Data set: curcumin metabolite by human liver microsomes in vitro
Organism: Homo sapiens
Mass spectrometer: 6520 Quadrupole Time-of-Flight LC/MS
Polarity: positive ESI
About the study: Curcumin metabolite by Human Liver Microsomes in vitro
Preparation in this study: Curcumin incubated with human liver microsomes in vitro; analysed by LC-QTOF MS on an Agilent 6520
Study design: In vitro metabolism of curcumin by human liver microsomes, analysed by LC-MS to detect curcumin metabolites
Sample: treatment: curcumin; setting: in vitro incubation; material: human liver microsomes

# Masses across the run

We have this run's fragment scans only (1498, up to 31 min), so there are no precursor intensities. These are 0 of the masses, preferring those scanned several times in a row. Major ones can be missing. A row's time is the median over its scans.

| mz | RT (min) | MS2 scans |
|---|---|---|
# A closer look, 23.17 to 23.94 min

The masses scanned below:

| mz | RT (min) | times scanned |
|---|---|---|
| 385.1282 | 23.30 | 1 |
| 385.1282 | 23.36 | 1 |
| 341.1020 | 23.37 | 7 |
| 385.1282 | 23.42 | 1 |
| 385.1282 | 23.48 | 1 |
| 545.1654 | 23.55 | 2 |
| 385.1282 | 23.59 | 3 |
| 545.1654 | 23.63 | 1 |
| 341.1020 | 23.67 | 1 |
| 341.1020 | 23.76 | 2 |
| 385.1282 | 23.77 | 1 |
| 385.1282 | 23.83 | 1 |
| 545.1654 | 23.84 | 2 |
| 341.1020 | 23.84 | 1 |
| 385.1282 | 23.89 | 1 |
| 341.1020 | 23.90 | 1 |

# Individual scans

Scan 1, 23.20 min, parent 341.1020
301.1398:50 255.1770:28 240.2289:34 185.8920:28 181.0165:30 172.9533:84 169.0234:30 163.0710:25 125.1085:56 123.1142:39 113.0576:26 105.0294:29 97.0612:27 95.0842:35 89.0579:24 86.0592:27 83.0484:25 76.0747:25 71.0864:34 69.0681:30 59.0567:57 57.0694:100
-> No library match. No formula scored well. Small ions: 169.0234 C6H5N2O4+, 86.0592 C4H8NO+, 76.0747 C3H10NO+, 57.0694 C4H9+.

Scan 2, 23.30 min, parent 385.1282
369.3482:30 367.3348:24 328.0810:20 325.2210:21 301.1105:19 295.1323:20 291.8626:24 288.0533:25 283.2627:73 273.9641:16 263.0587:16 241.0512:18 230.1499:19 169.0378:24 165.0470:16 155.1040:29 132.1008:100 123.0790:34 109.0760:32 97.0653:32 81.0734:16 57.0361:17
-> Tentative composition C14H21N6O5S+. This spectrum alone may not be enough to confirm it. Estimated probability 0.62.
Ranked candidates for C14H20N6O5S [M+H]+: S-adenosylhomocysteine, Nc1ncnc2c1ncn2C1OC(CSCCC(N)C(=O)O)C(O)C1O (0.49); other (0.51)
Peak assignments: 97.0653 = C6H9O+; 109.0760 = C6H9N2+; 123.0790 = C6H9N3+•; 132.1008 = C6H14NO2+; 165.0470 = C8H9N2S+; 263.0587 = C11H11N4O2S+; 288.0533 = C12H10N5O2S+; 295.1323 = C12H19N6OS+; 328.0810 = C12H16N4O5S+•

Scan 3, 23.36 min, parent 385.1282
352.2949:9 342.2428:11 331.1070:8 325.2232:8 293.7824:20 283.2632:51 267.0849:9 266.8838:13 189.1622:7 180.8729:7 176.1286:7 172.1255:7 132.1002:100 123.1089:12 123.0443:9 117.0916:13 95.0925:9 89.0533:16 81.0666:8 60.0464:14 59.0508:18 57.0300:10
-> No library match. No formula scored well. Small ions: 123.0443 C7H7O2+, 117.0916 C6H13O2+.

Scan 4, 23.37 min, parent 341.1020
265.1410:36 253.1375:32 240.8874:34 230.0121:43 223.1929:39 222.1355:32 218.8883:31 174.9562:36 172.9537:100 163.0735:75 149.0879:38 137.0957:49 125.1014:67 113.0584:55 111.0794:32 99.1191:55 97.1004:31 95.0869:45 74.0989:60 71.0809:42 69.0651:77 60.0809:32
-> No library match. No formula scored well. Small ions: 97.1004 C7H13+, 60.0809 C3H10N+.

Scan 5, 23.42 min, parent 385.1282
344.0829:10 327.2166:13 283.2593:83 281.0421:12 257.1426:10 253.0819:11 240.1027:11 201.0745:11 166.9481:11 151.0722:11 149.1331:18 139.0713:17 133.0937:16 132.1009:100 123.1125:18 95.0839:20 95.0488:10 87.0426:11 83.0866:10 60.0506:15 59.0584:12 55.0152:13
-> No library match. No formula scored well.

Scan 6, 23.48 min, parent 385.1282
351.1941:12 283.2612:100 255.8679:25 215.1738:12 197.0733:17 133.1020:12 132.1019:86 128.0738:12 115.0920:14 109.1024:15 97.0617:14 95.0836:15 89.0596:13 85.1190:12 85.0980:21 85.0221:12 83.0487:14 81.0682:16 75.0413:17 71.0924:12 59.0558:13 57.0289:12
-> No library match. No formula scored well. Small ions: 132.1019 C6H14NO2+, 89.0596 C4H9O2+.

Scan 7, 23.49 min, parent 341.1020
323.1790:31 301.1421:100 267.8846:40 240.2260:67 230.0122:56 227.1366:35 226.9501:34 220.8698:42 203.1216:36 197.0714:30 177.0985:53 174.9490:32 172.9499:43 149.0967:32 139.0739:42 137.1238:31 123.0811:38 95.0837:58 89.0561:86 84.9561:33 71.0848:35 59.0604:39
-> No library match. No formula scored well. Small ions: 149.0967 C10H13O+, 123.0811 C8H11O+, 71.0848 C5H11+, 59.0604 C2H7N2+.

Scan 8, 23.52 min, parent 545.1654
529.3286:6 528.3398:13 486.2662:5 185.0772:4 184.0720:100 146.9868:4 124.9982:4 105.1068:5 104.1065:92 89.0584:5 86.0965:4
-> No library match. No formula scored well. Small ions: 104.1065 C5H14NO+, 89.0584 C4H9O2+. Often a marker: 104.1065 (choline); isomers are possible.

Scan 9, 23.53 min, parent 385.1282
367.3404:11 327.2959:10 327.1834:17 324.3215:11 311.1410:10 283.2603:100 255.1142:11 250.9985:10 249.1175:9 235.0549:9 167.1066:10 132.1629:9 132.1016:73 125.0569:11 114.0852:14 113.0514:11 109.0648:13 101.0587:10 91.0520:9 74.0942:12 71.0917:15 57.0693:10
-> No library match. No formula scored well. Small ions: 109.0648 C7H9O+, 57.0693 C4H9+.

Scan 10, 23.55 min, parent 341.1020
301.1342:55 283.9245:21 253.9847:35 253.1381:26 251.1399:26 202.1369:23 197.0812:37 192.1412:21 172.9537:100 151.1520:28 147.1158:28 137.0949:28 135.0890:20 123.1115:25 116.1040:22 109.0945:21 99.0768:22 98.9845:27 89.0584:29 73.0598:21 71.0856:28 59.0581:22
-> Tentative composition C19H17O6+. A better scan would help confirm this. Much of the strong signal is not assigned to this ion.

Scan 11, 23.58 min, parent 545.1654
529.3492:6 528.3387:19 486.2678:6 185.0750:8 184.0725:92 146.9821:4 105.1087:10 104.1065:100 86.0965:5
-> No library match. No formula scored well. Small ions: 104.1065 C5H14NO+, 86.0965 C5H12N+. Often a marker: 104.1065 (choline); isomers are possible.

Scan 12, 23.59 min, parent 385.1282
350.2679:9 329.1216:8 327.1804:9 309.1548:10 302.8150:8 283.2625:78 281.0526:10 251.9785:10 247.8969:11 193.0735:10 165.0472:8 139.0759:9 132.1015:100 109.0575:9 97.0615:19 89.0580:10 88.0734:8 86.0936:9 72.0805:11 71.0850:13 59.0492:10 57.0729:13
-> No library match. No formula scored well. Small ions: 139.0759 C8H11O2+, 72.0805 C4H10N+, 71.0850 C5H11+, 59.0492 C3H7O+.

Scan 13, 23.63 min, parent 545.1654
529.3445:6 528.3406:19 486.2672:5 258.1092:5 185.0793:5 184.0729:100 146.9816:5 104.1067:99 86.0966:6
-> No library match. No formula scored well. Small ions: 104.1067 C5H14NO+, 86.0966 C5H12N+. Often a marker: 104.1067 (choline); isomers are possible.

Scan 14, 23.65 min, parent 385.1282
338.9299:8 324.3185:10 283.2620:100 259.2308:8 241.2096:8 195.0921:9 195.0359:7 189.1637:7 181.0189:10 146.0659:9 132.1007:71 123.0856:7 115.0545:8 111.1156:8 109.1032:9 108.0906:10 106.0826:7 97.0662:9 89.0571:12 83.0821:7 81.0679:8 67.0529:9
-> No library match. No formula scored well. Small ions: 115.0545 C9H7+, 111.1156 C8H15+.

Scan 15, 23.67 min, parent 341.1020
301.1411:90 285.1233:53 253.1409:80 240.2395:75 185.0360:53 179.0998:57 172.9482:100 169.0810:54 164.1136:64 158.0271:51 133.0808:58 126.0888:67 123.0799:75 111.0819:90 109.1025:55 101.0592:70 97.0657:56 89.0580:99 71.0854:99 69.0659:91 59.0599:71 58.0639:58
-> Tentative composition C19H17O6+. A better scan would help confirm this. Much of the strong signal is not assigned to this ion.

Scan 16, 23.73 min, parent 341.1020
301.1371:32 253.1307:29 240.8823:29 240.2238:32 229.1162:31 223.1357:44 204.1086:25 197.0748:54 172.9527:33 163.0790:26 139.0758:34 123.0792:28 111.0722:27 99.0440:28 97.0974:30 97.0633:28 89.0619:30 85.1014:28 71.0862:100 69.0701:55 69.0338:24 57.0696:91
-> Tentative composition C19H17O6+. Much of the strong signal is not assigned to this ion.

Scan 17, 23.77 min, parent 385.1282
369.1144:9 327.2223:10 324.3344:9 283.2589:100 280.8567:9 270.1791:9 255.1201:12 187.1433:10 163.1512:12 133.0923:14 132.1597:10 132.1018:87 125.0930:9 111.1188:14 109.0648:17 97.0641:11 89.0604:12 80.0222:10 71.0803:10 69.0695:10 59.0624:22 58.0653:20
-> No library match. No formula scored well. Small ions: 132.1018 C6H14NO2+, 109.0648 C7H9O+, 89.0604 C4H9O2+, 69.0695 C5H9+, 58.0653 C3H8N+.

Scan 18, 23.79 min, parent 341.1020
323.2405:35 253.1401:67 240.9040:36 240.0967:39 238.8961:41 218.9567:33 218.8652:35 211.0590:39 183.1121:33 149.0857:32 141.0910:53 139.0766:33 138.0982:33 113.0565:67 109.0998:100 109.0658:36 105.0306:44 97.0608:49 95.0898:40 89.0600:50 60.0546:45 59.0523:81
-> Tentative composition C19H17O6+. A better scan would help confirm this. Much of the strong signal is not assigned to this ion.

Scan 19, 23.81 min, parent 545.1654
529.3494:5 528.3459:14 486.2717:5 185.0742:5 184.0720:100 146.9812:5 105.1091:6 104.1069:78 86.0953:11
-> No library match. No formula scored well. Small ions: 104.1069 C5H14NO+, 86.0953 C5H12N+. Often a marker: 104.1069 (choline); isomers are possible.

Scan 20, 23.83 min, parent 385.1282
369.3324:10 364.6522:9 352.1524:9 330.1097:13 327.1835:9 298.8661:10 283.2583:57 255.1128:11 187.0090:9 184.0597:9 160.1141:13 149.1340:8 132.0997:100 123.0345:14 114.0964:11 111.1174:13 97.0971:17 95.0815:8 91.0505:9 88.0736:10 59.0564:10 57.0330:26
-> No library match. No formula scored well. Small ions: 111.1174 C8H15+, 57.0330 C3H5O+.

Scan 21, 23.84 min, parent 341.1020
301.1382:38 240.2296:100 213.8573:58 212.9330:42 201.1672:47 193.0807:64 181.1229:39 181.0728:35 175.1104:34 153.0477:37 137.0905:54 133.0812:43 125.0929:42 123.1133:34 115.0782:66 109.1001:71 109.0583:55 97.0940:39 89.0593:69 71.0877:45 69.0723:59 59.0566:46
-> Tentative composition C19H17O6+. A better scan would help confirm this. Much of the strong signal is not assigned to this ion.

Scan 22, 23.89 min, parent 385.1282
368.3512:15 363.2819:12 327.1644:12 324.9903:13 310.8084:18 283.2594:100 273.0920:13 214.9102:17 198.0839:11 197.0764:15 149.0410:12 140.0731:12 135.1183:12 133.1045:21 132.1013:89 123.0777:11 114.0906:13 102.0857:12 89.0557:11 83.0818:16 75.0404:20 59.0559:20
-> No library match. No formula scored well.

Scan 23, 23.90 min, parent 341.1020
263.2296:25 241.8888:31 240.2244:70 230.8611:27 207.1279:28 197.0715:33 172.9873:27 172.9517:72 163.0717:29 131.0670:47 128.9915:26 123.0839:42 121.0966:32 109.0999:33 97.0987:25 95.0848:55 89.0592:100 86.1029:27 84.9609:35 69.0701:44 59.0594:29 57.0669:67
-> Tentative composition C19H17O6+. A better scan would help confirm this. Much of the strong signal is not assigned to this ion.

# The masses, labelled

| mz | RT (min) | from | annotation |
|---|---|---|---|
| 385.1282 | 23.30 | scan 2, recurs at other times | tentatively C14H21N6O5S+ (perhaps background, or a peak's tail) |
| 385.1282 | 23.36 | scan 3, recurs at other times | unknown (perhaps background, or a peak's tail) |
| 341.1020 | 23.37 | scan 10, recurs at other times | tentatively C19H17O6+ (the spectrum may be mixed) (perhaps background, or a peak's tail) |
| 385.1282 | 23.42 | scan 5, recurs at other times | unknown (perhaps background, or a peak's tail) |
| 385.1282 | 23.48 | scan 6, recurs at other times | unknown (perhaps background, or a peak's tail) |
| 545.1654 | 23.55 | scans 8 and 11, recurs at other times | unknown (perhaps background, or a peak's tail) |
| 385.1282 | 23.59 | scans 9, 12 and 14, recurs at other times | unknown (perhaps background, or a peak's tail) |
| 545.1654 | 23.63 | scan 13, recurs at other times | unknown (perhaps background, or a peak's tail) |
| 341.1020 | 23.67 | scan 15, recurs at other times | tentatively C19H17O6+ (the spectrum may be mixed) (perhaps background, or a peak's tail) |
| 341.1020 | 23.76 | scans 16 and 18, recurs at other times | tentatively C19H17O6+ (the spectrum may be mixed) (perhaps background, or a peak's tail) |
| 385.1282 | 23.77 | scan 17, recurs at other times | unknown (perhaps background, or a peak's tail) |
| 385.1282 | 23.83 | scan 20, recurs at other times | unknown (perhaps background, or a peak's tail) |
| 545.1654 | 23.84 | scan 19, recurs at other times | unknown (perhaps background, or a peak's tail) |
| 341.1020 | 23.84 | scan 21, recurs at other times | tentatively C19H17O6+ (the spectrum may be mixed) (perhaps background, or a peak's tail) |
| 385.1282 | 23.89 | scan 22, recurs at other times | unknown (perhaps background, or a peak's tail) |
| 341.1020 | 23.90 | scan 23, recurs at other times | tentatively C19H17O6+ (the spectrum may be mixed) (perhaps background, or a peak's tail) |